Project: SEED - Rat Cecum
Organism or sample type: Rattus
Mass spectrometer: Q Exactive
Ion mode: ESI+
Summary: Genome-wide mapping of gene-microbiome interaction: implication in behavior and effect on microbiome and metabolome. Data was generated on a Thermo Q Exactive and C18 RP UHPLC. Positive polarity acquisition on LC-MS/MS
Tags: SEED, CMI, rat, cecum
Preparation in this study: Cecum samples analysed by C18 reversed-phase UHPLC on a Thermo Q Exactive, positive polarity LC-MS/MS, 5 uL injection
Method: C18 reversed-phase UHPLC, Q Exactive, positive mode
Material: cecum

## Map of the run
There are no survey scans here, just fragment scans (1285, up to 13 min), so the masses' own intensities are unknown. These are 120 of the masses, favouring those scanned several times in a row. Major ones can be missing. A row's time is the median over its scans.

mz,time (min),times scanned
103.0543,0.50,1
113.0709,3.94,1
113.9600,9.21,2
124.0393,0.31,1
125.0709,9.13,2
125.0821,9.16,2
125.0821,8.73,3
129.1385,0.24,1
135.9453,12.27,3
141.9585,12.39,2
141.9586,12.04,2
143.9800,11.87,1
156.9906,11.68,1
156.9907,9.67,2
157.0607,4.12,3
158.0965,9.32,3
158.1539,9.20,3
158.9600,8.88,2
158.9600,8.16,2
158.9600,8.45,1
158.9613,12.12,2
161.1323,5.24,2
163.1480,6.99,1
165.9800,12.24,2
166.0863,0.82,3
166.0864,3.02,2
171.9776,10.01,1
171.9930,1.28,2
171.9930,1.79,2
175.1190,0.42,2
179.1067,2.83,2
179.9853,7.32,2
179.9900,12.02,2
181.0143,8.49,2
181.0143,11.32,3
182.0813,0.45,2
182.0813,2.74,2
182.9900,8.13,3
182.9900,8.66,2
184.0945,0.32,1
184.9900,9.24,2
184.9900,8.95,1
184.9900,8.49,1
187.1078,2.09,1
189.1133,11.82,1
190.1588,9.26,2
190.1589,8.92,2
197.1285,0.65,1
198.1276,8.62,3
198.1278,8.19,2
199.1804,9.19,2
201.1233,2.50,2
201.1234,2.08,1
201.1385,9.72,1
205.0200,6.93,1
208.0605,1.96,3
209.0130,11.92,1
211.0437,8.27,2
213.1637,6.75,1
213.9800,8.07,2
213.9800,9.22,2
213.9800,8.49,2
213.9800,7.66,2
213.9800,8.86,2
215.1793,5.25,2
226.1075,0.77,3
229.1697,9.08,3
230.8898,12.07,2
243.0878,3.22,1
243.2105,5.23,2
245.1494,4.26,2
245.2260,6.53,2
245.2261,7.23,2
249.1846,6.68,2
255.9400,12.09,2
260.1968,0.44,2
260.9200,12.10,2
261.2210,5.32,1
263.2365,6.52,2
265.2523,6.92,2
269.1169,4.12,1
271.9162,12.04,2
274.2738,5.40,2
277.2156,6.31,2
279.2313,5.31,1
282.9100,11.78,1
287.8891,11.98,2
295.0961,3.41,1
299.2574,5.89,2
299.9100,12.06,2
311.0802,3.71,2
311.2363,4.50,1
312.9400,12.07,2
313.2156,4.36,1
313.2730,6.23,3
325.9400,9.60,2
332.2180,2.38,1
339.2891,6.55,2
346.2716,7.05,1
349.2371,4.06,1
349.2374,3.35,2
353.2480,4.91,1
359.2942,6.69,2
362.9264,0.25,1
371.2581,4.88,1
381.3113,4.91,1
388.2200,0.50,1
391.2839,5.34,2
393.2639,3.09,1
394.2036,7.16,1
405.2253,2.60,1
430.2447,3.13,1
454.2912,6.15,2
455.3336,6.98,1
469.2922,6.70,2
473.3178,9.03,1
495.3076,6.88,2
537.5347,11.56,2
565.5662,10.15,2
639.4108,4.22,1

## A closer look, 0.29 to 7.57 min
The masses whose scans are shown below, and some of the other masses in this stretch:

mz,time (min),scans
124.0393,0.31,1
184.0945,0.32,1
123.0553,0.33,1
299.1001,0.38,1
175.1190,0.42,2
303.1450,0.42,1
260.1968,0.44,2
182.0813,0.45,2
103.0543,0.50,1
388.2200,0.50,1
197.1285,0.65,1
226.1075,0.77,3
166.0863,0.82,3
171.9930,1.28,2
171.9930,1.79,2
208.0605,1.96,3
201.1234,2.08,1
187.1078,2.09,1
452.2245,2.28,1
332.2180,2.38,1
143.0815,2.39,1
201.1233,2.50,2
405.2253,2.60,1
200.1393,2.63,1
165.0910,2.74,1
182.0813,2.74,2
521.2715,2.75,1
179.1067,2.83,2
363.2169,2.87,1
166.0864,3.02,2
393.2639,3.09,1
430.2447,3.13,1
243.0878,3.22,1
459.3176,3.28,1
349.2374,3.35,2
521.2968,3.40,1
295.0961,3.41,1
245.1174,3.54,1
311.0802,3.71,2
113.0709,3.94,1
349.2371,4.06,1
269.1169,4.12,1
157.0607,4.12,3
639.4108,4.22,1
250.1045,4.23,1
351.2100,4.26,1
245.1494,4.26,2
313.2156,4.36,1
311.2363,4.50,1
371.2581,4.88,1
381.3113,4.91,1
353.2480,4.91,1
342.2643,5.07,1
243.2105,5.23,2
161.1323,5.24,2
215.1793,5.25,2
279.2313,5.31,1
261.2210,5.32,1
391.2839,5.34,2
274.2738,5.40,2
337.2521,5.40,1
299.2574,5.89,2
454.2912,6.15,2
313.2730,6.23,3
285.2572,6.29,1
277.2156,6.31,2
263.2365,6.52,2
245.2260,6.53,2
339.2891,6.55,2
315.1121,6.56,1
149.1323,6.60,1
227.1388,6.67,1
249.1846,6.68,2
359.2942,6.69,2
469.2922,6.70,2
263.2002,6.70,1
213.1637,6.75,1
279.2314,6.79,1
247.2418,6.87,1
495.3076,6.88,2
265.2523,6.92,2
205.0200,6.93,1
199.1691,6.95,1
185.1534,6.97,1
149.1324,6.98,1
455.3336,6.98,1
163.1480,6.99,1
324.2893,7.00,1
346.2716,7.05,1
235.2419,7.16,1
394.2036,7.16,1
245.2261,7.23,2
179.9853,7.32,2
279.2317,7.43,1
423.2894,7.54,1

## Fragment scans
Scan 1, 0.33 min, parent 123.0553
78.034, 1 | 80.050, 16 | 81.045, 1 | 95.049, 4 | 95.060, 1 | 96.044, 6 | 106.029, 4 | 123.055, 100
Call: Best structure, with high confidence: Nicotinamide, NC(=O)c1cccnc1 (C6H6N2O, [M+H]+). Class: Pyridines and derivatives.
Fragment ions:
78.034 = C5H4N+ (CH3NO lost)
80.050 = C5H6N+ (HNCO lost)
81.045 = C4H5N2+ (C2H2O lost)
96.044 = C5H6NO+ (HCN lost)
106.029 = C6H4NO+ (NH3 lost)
123.055 = C6H7N2O+ (precursor)
Structure candidates for C6H6N2O [M+H]+, most likely first:
Nicotinamide, NC(=O)c1cccnc1 (93%)
other (7%)

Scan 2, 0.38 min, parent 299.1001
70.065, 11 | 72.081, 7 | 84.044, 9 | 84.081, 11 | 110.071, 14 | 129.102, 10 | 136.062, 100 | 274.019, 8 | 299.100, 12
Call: Tentative composition C14H16N2NaO4+. This ion alone may not settle the call.

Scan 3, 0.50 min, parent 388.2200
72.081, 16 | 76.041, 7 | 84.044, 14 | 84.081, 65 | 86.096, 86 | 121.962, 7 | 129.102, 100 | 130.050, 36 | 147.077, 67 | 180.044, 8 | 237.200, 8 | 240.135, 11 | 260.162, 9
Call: Composition C16H30N5O6+; not identified further.
Fragment ions:
72.081 = C4H10N+
84.044 = C4H6NO+
84.081 = C5H10N+
86.096 = C5H12N+
129.102 = C6H13N2O+
130.050 = C5H8NO3+
147.077 = C5H11N2O3+
240.135 = C11H18N3O3+

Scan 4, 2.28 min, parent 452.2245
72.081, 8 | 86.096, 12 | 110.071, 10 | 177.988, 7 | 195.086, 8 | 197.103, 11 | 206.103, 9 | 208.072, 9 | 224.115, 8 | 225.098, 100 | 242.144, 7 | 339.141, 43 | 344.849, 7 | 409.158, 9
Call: By mass alone: 110.071 C5H8N3+, 86.096 C5H12N+, 72.081 C4H10N+.

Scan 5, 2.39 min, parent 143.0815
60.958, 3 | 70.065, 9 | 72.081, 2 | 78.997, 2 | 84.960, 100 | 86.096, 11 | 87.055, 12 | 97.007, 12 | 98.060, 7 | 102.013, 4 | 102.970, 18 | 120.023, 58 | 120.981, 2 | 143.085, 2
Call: Tentative composition C6H11N2O2+. Some main peaks are unassigned, so the spectrum may be mixed.

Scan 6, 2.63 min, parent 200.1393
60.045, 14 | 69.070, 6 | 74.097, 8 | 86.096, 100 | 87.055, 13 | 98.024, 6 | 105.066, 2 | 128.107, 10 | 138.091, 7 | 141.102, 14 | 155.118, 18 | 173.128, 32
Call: Composition C9H18N3O2+; not identified further.
Fragment ions:
60.045 = C2H6NO+
69.070 = C5H9+
74.097 = C4H12N+
86.096 = C5H12N+
87.055 = C3H7N2O+
98.024 = C4H4NO2+
128.107 = C7H14NO+ (C2H4N2O lost)
138.091 = C8H12NO+ (CH6N2O lost)
141.102 = C7H13N2O+ (C2H5NO lost)
155.118 = C8H15N2O+ (CH3NO lost)
173.128 = C8H17N2O2+ (HCN lost)

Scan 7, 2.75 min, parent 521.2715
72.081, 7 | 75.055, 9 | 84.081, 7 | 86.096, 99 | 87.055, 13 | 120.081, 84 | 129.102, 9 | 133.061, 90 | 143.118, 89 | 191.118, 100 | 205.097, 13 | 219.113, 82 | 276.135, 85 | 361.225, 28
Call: Likely formula C24H36N6O7 ([M+H]+, ion C24H37N6O7+).
Fragment ions:
72.081 = C4H10N+
75.055 = C2H7N2O+
84.081 = C5H10N+
86.096 = C5H12N+
87.055 = C3H7N2O+
120.081 = C8H10N+
129.102 = C6H13N2O+
133.061 = C4H9N2O3+
143.118 = C7H15N2O+
191.118 = C11H15N2O+
205.097 = C11H13N2O2+
219.113 = C12H15N2O2+
276.135 = C14H18N3O3+
Structure candidates for C24H36N6O7 [M+H]+, most likely first:
CCC(C)C(NC(=O)CNC(=O)C(Cc1ccccc1)NC(=O)C(C)N)C(=O)NC(CC(N)=O)C(=O)O (45%)
other (55%)

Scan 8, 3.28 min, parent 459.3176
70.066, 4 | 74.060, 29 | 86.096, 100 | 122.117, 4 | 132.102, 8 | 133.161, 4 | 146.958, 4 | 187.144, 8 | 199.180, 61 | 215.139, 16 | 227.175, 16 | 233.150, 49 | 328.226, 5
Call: Likely formula C22H42N4O6 ([M+H]+, ion C22H43N4O6+).
Fragment ions:
70.066 = C4H8N+
74.060 = C3H8NO+
86.096 = C5H12N+
132.102 = C6H14NO2+
187.144 = C9H19N2O2+
199.180 = C11H23N2O+
215.139 = C10H19N2O3+
227.175 = C12H23N2O2+
233.150 = C10H21N2O4+

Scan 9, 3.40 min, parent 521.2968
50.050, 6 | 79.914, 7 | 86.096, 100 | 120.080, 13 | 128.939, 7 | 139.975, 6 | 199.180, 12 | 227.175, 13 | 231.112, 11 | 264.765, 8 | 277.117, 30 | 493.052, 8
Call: Likely formula C26H40N4O7 ([M+H]+, ion C26H41N4O7+).
Fragment ions:
86.096 = C5H12N+
120.080 = C8H10N+
199.180 = C11H23N2O+
227.175 = C12H23N2O2+
231.112 = C13H15N2O2+
277.117 = C14H17N2O4+
Structure candidates for C26H40N4O7 [M+H]+, most likely first:
CCC(C)C(N)C(=O)NC(C(=O)NC(CCC(=O)O)C(=O)NC(Cc1ccccc1)C(=O)O)C(C)CC (in silico) (11%)
CCC(C)C(N)C(=O)NC(CC(C)C)C(=O)NC(CCC(=O)O)C(=O)NC(Cc1ccccc1)C(=O)O (in silico) (4%)
CCC(C)C(NC(=O)C(N)CC(C)C)C(=O)NC(CCC(=O)O)C(=O)NC(Cc1ccccc1)C(=O)O (in silico) (4%)
other (81%)

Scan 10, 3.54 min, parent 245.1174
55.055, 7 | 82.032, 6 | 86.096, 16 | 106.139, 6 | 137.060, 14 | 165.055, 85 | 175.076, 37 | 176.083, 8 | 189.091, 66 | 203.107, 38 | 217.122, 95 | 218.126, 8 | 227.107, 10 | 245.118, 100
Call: Level 4: C15H17O3+.
Fragment ions:
55.055 = C4H7+
137.060 = C8H9O2+
165.055 = C9H9O3+ (C6H8 lost)
175.076 = C11H11O2+ (C4H6O lost)
189.091 = C12H13O2+ (C3H4O lost)
203.107 = C13H15O2+ (C2H2O lost)
217.122 = C14H17O2+ (CO lost)
227.107 = C15H15O2+ (H2O lost)
245.118 = C15H17O3+ (precursor)

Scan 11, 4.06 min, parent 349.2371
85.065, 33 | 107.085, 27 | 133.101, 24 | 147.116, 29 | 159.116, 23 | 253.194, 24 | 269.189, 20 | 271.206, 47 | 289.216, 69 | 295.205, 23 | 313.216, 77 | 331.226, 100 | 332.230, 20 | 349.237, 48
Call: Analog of Alfaxalone (CC(=O)C1CCC2C3CCC4CC(O)CCC4(C)C3C(=O)CC12C); mass difference +15.9949, +O. Ion C21H33O4+, neutral C21H32O4. The formula is firmer than the structure.
Fragment ions:
85.065 = C5H9O+
107.085 = C8H11+
133.101 = C10H13+
147.116 = C11H15+
159.116 = C12H15+
271.206 = C19H27O+ (C2H6O3 lost)
289.216 = C19H29O2+ (C2H4O2 lost)
295.205 = C21H27O+ (3 H2O lost)
313.216 = C21H29O2+ (2 H2O lost)
331.226 = C21H31O3+ (H2O lost)
349.237 = C21H33O4+ (precursor)

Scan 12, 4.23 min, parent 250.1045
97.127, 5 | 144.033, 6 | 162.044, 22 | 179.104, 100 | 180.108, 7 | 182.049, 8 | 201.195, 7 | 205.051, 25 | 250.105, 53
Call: Composition C11H17NNaO4+; not identified further. This ion alone may not settle the call.
Fragment ions:
179.104 = C9H16NaO2+ (C2HNO2 lost)
250.105 = C11H17NNaO4+ (precursor)

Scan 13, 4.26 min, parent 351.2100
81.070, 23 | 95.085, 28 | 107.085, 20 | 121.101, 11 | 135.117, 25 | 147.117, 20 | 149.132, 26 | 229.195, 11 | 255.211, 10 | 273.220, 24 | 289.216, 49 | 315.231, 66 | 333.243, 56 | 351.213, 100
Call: By mass alone: 149.132 C11H17+, 147.117 C11H15+, 135.117 C10H15+, 121.101 C9H13+, 107.085 C8H11+, 95.085 C7H11+, 81.070 C6H9+.

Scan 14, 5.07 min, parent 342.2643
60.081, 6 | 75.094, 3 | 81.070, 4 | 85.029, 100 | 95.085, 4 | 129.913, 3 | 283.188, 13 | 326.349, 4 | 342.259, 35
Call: Composition C19H36NO4+; not identified further.
Fragment ions:
60.081 = C3H10N+
81.070 = C6H9+
85.029 = C4H5O2+
95.085 = C7H11+

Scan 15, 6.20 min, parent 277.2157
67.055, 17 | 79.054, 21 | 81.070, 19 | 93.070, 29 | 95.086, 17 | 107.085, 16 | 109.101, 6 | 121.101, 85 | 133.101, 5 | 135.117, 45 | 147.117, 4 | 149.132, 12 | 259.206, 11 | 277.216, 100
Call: Composition C18H29O2+; not identified further.
Fragment ions:
67.055 = C5H7+
79.054 = C6H7+
81.070 = C6H9+
93.070 = C7H9+
95.086 = C7H11+
107.085 = C8H11+
109.101 = C8H13+
121.101 = C9H13+
133.101 = C10H13+
135.117 = C10H15+
147.117 = C11H15+
149.132 = C11H17+
259.206 = C18H27O+ (H2O lost)
277.216 = C18H29O2+ (precursor)

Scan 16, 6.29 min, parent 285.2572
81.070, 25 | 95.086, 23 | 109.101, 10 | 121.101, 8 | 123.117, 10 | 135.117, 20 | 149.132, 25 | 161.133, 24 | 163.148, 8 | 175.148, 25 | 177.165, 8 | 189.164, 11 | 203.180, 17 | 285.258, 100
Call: Composition C21H33+; not identified further. Class: Steroids and steroid derivatives.
Fragment ions:
81.070 = C6H9+
95.086 = C7H11+
109.101 = C8H13+
121.101 = C9H13+
123.117 = C9H15+
135.117 = C10H15+
149.132 = C11H17+
161.133 = C12H17+
163.148 = C12H19+
175.148 = C13H19+
177.165 = C13H21+
189.164 = C14H21+ (C7H12 lost)
203.180 = C15H23+ (C6H10 lost)
285.258 = C21H33+ (precursor)
Structure candidates, most likely first:
pregnanediol, CC(O)C1CCC2C3CCC4CC(O)CCC4(C)C3CCC12C as [M+H-2H2O]+ (46%)
5alpha-pregnene-3beta-ol, C=CC1CCC2C3CCC4CC(O)CCC4(C)C3CCC12C as [M+H-H2O]+ (4%)
other (50%)

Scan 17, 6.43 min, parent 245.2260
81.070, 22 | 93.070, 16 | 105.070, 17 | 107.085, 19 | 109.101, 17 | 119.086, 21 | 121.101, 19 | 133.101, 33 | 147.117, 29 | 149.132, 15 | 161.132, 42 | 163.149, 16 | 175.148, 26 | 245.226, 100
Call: Composition C18H29+; not identified further.
Fragment ions:
81.070 = C6H9+
93.070 = C7H9+
105.070 = C8H9+
107.085 = C8H11+
109.101 = C8H13+
119.086 = C9H11+
121.101 = C9H13+
133.101 = C10H13+
147.117 = C11H15+ (C7H14 lost)
149.132 = C11H17+ (C7H12 lost)
161.132 = C12H17+ (C6H12 lost)
163.149 = C12H19+ (C6H10 lost)
175.148 = C13H19+ (C5H10 lost)
245.226 = C18H29+ (precursor)

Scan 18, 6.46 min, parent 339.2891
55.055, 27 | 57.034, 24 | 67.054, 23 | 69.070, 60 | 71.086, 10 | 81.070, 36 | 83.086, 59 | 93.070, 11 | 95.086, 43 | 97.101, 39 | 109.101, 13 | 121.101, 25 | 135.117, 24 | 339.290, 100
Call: Likely formula C21H40O4 ([M+H-H2O]+, ion C21H39O3+). Class: Glycerolipids.
Fragment ions:
55.055 = C4H7+
57.034 = C3H5O+
67.054 = C5H7+
69.070 = C5H9+
71.086 = C5H11+
81.070 = C6H9+
83.086 = C6H11+
93.070 = C7H9+
95.086 = C7H11+
97.101 = C7H13+
109.101 = C8H13+
121.101 = C9H13+
135.117 = C10H15+
339.290 = C21H39O3+ (precursor)

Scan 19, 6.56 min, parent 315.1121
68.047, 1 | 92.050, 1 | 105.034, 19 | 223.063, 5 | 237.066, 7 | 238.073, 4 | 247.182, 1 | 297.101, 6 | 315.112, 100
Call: Likely formula C20H14N2O2 ([M+H]+, ion C20H15N2O2+).
Fragment ions:
92.050 = C6H6N+
105.034 = C7H5O+
223.063 = C14H9NO2+•
237.066 = C14H9N2O2+ (C6H6 lost)
297.101 = C20H13N2O+ (H2O lost)
315.112 = C20H15N2O2+ (precursor)
Structure candidates for C20H14N2O2 [M+H]+, most likely first:
1-amino-4-anilinoanthracene-9,10-dione, Nc1ccc(Nc2ccccc2)c2c1C(=O)c1ccccc1C2=O (48%)
other (52%)

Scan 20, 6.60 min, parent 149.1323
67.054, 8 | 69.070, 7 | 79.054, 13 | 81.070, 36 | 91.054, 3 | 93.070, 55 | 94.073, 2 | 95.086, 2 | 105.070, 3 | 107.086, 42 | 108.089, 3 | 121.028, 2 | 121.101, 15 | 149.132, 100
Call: Composition C11H17+; not identified further.
Fragment ions:
67.054 = C5H7+ (C6H10 lost)
69.070 = C5H9+ (C6H8 lost)
79.054 = C6H7+ (C5H10 lost)
81.070 = C6H9+ (C5H8 lost)
91.054 = C7H7+ (C4H10 lost)
93.070 = C7H9+ (C4H8 lost)
95.086 = C7H11+ (C4H6 lost)
105.070 = C8H9+ (C3H8 lost)
107.086 = C8H11+ (C3H6 lost)
121.101 = C9H13+ (C2H4 lost)
149.132 = C11H17+ (precursor)

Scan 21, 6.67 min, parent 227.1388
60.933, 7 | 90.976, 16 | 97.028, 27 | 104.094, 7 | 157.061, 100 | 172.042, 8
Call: Tentatively pentobarbital, CCCC(C)C1(CC)C(=O)NC(=O)NC1=O or a related isomer (C11H18N2O3, [M+H]+).
Fragment ions:
97.028 = C5H5O2+
157.061 = C6H9N2O3+ (C5H10 lost)
Structure candidates for C11H18N2O3 [M+H]+, most likely first:
pentobarbital, CCCC(C)C1(CC)C(=O)NC(=O)NC1=O (25%)
5-ethyl-5-pentan-3-yl-1,3-diazinane-2,4,6-trione, CCC(CC)C1(CC)C(=O)NC(=O)NC1=O (8%)
Amobarbital, CCC1(CCC(C)C)C(=O)N=C(O)NC1=O (8%)
other (59%)

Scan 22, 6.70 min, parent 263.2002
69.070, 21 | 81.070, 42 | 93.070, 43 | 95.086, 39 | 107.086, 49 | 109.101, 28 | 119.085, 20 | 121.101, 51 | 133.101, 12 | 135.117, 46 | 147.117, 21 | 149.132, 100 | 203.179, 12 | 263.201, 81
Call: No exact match. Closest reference: FA 18:3;O ([M+H-H2O]+ 277.2162), shifted by -14.0157 (-CH2). Ion formula C17H27O2+. The scaffold is a hypothesis.
Fragment ions:
69.070 = C5H9+
81.070 = C6H9+
93.070 = C7H9+
95.086 = C7H11+
107.086 = C8H11+
109.101 = C8H13+
119.085 = C9H11+
121.101 = C9H13+
133.101 = C10H13+
135.117 = C10H15+
147.117 = C11H15+
149.132 = C11H17+
263.201 = C17H27O2+ (precursor)

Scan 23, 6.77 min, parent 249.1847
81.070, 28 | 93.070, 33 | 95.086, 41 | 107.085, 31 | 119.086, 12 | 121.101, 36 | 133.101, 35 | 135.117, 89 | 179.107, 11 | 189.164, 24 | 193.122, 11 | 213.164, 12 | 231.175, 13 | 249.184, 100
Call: Composition C16H25O2+; not identified further.
Fragment ions:
81.070 = C6H9+
93.070 = C7H9+
95.086 = C7H11+
107.085 = C8H11+
119.086 = C9H11+
121.101 = C9H13+
133.101 = C10H13+
135.117 = C10H15+
179.107 = C11H15O2+ (C5H10 lost)
189.164 = C14H21+ (C2H4O2 lost)
193.122 = C12H17O2+ (C4H8 lost)
213.164 = C16H21+ (2 H2O lost)
231.175 = C16H23O+ (H2O lost)
249.184 = C16H25O2+ (precursor)

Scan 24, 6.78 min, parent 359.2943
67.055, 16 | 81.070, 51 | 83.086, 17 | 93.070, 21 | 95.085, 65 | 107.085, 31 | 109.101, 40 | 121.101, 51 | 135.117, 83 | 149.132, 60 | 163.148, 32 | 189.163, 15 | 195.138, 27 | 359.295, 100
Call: Putatively Lithocholic acid (C24H40O3, [M+H-H2O]+): CC(CCC(=O)O)C1CCC2C3CCC4CC(O)CCC4(C)C3CCC12C.
Fragment ions:
67.055 = C5H7+
81.070 = C6H9+
83.086 = C6H11+
93.070 = C7H9+
95.085 = C7H11+
107.085 = C8H11+
109.101 = C8H13+
121.101 = C9H13+
135.117 = C10H15+
149.132 = C11H17+
163.148 = C12H19+
189.163 = C14H21+
195.138 = C12H19O2+
359.295 = C24H39O2+ (precursor)

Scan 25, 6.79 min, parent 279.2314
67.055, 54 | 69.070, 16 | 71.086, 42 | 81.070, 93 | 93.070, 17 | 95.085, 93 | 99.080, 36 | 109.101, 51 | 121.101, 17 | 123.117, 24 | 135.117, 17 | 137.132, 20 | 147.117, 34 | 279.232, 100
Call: Composition C18H31O2+; not identified further. May be an in-source fragment.
Fragment ions:
67.055 = C5H7+
69.070 = C5H9+
71.086 = C5H11+
81.070 = C6H9+
93.070 = C7H9+
95.085 = C7H11+
99.080 = C6H11O+
109.101 = C8H13+
121.101 = C9H13+
123.117 = C9H15+
135.117 = C10H15+
137.132 = C10H17+
147.117 = C11H15+
279.232 = C18H31O2+ (precursor)

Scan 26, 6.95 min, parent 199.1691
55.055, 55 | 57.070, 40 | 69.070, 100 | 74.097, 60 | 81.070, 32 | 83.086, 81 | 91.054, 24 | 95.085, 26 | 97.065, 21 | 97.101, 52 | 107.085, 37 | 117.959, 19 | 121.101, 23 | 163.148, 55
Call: Composition C12H23O2+; not identified further.
Fragment ions:
55.055 = C4H7+
57.070 = C4H9+
69.070 = C5H9+
81.070 = C6H9+
83.086 = C6H11+
91.054 = C7H7+
95.085 = C7H11+
97.065 = C6H9O+
97.101 = C7H13+
107.085 = C8H11+
121.101 = C9H13+
163.148 = C12H19+ (2 H2O lost)

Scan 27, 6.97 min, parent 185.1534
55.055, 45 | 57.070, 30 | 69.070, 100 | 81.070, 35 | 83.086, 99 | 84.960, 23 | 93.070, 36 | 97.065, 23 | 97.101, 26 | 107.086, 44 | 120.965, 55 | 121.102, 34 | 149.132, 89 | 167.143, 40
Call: [M+H]+ of C11H20O2; probably delta-Undecalactone, CCCCCCC1CCCC(=O)O1 or a near isomer.
Fragment ions:
55.055 = C4H7+
57.070 = C4H9+
69.070 = C5H9+
81.070 = C6H9+
83.086 = C6H11+
93.070 = C7H9+
97.065 = C6H9O+ (C5H12O lost)
97.101 = C7H13+ (C4H8O2 lost)
107.086 = C8H11+
121.102 = C9H13+
149.132 = C11H17+ (2 H2O lost)
167.143 = C11H19O+ (H2O lost)
Structure candidates, most likely first:
delta-Undecalactone, CCCCCCC1CCCC(=O)O1 as [M+H]+ (31%)
11-hydroxyundecanoic acid, O=C(O)CCCCCCCCCCO as [M+H-H2O]+ (6%)
CCCCCCC1(C)CCC(=O)O1 as [M+H]+ (4%)
other (59%)

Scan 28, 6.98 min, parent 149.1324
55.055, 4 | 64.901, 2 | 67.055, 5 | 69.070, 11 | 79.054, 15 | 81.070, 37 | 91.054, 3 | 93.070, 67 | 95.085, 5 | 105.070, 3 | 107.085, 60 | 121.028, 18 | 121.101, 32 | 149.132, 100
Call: Appears at about the same time as scan 27, and together they fit one molecule, C11H20O2, as [M+H]+ there and [M+H-2H2O]+ here. So this ion is probably C11H17+.
Fragment ions:
55.055 = C4H7+ (C7H10 lost)
67.055 = C5H7+ (C6H10 lost)
69.070 = C5H9+ (C6H8 lost)
79.054 = C6H7+ (C5H10 lost)
81.070 = C6H9+ (C5H8 lost)
91.054 = C7H7+ (C4H10 lost)
93.070 = C7H9+ (C4H8 lost)
95.085 = C7H11+ (C4H6 lost)
105.070 = C8H9+ (C3H8 lost)
107.085 = C8H11+ (C3H6 lost)
121.101 = C9H13+ (C2H4 lost)
149.132 = C11H17+ (precursor)

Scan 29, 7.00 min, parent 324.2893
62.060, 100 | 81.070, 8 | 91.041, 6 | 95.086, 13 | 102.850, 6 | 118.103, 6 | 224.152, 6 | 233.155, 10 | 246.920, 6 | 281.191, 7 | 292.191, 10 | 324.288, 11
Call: Lipid: NAE 18:2 (C20H37NO2, [M+H]+).
Fragment ions:
62.060 = C2H8NO+
81.070 = C6H9+
95.086 = C7H11+
324.288 = C20H38NO2+ (precursor)

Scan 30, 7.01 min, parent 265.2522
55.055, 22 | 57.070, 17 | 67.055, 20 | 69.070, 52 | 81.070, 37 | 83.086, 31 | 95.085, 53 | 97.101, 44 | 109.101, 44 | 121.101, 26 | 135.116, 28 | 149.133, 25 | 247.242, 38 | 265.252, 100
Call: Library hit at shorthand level: FA 18:1 | C18H34O2 | [M+H-H2O]+.
Fragment ions:
55.055 = C4H7+
57.070 = C4H9+
67.055 = C5H7+
69.070 = C5H9+
81.070 = C6H9+
83.086 = C6H11+
95.085 = C7H11+
97.101 = C7H13+
109.101 = C8H13+
121.101 = C9H13+
135.116 = C10H15+
149.133 = C11H17+
247.242 = C18H31+ (H2O lost)
265.252 = C18H33O+ (precursor)

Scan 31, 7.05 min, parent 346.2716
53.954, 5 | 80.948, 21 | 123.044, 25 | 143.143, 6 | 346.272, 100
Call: Comes out with scan 29, and together they fit one molecule, C20H37NO2, as [M+H]+ there and [M+Na]+ here. [M+Na]+ of NAE 18:2, C20H37NO2. This ion alone may not settle the call.
Fragment ions:
123.044 = C7H7O2+
143.143 = C9H19O+
346.272 = C20H37NNaO2+ (precursor)

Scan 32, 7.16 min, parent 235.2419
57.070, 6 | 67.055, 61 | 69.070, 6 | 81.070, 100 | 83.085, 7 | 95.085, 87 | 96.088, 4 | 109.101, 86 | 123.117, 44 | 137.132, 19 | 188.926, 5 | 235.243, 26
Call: Composition C17H31+; not identified further.
Fragment ions:
57.070 = C4H9+
67.055 = C5H7+
69.070 = C5H9+
81.070 = C6H9+
83.085 = C6H11+
95.085 = C7H11+
109.101 = C8H13+
123.117 = C9H15+
137.132 = C10H17+ (C7H14 lost)
235.243 = C17H31+ (precursor)
Structure candidates, most likely first:
heptadeca-8,10-dien-7-ol, CCCCCCC=CC=CC(O)CCCCCC as [M+H-H2O]+ (14%)
heptadeca-9,11-dien-8-ol, CCCCCC=CC=CC(O)CCCCCCC as [M+H-H2O]+ (14%)
heptadeca-7,9-dien-6-ol, CCCCCCCC=CC=CC(O)CCCCC as [M+H-H2O]+ (13%)
3Z,6Z,9Z-Heptadecatriene, CCC=CCC=CCC=CCCCCCCC as [M+H]+ (8%)
other (51%)

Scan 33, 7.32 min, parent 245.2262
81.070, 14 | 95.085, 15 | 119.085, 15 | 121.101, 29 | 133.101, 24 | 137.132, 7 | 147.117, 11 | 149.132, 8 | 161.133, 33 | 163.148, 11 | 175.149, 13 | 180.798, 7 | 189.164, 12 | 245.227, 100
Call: Composition C18H29+; not identified further.
Fragment ions:
81.070 = C6H9+
95.085 = C7H11+
119.085 = C9H11+
121.101 = C9H13+
133.101 = C10H13+
137.132 = C10H17+
147.117 = C11H15+ (C7H14 lost)
149.132 = C11H17+ (C7H12 lost)
161.133 = C12H17+ (C6H12 lost)
163.148 = C12H19+ (C6H10 lost)
175.149 = C13H19+ (C5H10 lost)
189.164 = C14H21+ (C4H8 lost)
245.227 = C18H29+ (precursor)

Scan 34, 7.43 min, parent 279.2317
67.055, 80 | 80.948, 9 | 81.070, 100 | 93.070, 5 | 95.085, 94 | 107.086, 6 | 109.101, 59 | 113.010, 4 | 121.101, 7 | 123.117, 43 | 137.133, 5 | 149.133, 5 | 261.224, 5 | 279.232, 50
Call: Composition C18H31O2+; not identified further.
Fragment ions:
67.055 = C5H7+
81.070 = C6H9+
93.070 = C7H9+
95.085 = C7H11+
107.086 = C8H11+
109.101 = C8H13+
121.101 = C9H13+
123.117 = C9H15+
137.133 = C10H17+
149.133 = C11H17+
279.232 = C18H31O2+ (precursor)

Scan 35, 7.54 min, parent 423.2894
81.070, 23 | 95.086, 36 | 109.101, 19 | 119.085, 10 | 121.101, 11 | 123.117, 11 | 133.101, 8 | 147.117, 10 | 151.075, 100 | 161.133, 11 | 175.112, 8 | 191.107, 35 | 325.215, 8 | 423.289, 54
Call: Composition C28H39O3+; not identified further.
Fragment ions:
81.070 = C6H9+
95.086 = C7H11+
109.101 = C8H13+
119.085 = C9H11+
121.101 = C9H13+
123.117 = C9H15+
133.101 = C10H13+
147.117 = C11H15+
151.075 = C9H11O2+
161.133 = C12H17+
175.112 = C12H15O+
191.107 = C12H15O2+
423.289 = C28H39O3+ (precursor)

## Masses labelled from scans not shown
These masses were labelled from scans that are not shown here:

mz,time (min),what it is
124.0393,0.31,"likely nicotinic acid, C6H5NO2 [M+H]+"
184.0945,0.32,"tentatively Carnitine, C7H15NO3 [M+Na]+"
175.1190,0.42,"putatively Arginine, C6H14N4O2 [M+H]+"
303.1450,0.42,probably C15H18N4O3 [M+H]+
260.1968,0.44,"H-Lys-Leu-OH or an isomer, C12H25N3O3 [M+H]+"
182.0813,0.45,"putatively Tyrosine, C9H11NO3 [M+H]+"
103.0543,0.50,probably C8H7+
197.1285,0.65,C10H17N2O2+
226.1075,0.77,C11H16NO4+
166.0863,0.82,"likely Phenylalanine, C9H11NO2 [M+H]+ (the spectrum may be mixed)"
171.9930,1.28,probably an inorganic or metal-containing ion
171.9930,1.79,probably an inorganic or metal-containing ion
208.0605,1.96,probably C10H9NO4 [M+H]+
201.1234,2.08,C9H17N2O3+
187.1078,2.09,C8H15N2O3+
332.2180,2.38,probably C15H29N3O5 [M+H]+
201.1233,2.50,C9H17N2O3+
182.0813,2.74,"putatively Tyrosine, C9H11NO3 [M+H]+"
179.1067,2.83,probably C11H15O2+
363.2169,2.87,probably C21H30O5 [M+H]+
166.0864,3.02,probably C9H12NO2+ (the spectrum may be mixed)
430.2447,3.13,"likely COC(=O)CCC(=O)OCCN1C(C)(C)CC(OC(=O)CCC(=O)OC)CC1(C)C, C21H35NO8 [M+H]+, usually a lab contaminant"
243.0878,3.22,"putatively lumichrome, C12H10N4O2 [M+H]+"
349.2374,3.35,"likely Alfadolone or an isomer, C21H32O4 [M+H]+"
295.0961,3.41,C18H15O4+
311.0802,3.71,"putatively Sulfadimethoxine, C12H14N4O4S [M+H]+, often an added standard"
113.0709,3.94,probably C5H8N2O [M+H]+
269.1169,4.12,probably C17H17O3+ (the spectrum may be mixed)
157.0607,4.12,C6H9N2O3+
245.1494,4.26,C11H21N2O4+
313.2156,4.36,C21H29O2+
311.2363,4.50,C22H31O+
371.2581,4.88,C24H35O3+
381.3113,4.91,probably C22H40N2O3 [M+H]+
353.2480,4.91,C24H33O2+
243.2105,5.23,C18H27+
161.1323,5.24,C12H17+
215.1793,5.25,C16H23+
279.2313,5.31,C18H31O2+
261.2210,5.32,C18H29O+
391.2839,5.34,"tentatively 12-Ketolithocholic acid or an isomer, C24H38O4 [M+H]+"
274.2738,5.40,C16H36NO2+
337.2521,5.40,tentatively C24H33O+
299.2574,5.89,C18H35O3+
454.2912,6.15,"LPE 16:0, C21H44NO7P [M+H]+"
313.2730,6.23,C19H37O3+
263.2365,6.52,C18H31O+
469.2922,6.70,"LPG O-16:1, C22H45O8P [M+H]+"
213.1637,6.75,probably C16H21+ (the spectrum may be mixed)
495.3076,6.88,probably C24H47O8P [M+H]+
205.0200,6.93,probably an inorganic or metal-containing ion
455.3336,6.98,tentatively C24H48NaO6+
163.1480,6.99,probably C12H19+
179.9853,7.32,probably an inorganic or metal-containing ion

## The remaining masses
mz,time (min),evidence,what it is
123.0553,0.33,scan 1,"Nicotinamide, C6H6N2O [M+H]+"
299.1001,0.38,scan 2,tentatively C14H16N2NaO4+
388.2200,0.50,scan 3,C16H30N5O6+
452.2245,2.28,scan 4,no label
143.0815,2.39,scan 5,tentatively C6H11N2O2+ (the spectrum may be mixed)
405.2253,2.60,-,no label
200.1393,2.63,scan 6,C9H18N3O2+
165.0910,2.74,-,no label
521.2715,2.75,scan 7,probably C24H36N6O7 [M+H]+
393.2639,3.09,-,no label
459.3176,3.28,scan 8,probably C22H42N4O6 [M+H]+
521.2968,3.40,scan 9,probably C26H40N4O7 [M+H]+
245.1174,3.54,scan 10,C15H17O3+
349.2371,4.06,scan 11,C21H33O4+
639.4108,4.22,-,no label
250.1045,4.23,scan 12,probably C11H17NNaO4+
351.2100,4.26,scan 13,no label
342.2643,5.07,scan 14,C19H36NO4+
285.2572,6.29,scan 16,C21H33+
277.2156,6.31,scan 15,C18H29O2+
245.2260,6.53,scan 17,C18H29+
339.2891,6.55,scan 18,probably C21H40O4 [M+H-H2O]+
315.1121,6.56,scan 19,probably C20H14N2O2 [M+H]+
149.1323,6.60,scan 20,C11H17+
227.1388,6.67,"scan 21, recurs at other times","tentatively pentobarbital or an isomer, C11H18N2O3 [M+H]+ (perhaps background, or a peak's tail)"
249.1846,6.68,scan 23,C16H25O2+
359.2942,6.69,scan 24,"putatively Lithocholic acid, C24H40O3 [M+H-H2O]+"
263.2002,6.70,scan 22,C17H27O2+
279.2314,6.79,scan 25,C18H31O2+
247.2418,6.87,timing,probably [M+H-2H2O]+ of the molecule that gives 265.2523 (putatively FA 18:1)
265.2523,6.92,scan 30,"putatively FA 18:1, C18H34O2 [M+H-H2O]+"
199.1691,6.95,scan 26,C12H23O2+
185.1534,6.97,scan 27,"likely delta-Undecalactone or an isomer, C11H20O2 [M+H]+"
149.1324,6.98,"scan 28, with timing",probably [M+H-2H2O]+ of the molecule that gives 185.1534 (likely delta-Undecalactone or an isomer)
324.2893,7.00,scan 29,"NAE 18:2, C20H37NO2 [M+H]+"
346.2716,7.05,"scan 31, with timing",probably [M+Na]+ of the molecule that gives 324.2893 (NAE 18:2)
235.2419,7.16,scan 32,C17H31+
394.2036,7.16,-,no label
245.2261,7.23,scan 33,C18H29+
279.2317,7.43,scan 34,C18H31O2+
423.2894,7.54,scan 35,C28H39O3+

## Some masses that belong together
- At 6.92 min, 2 masses probably come from one molecule, putatively FA 18:1 (C18H34O2): 265.2523 [M+H-H2O]+ and 247.2418 [M+H-2H2O]+.
- At 6.97 min, 2 masses probably come from one molecule, likely delta-Undecalactone or an isomer (C11H20O2): 185.1534 [M+H]+ and 149.1324 [M+H-2H2O]+.
- At 7.00 min, 2 masses probably come from one molecule, NAE 18:2 (C20H37NO2): 324.2893 [M+H]+ and 346.2716 [M+Na]+.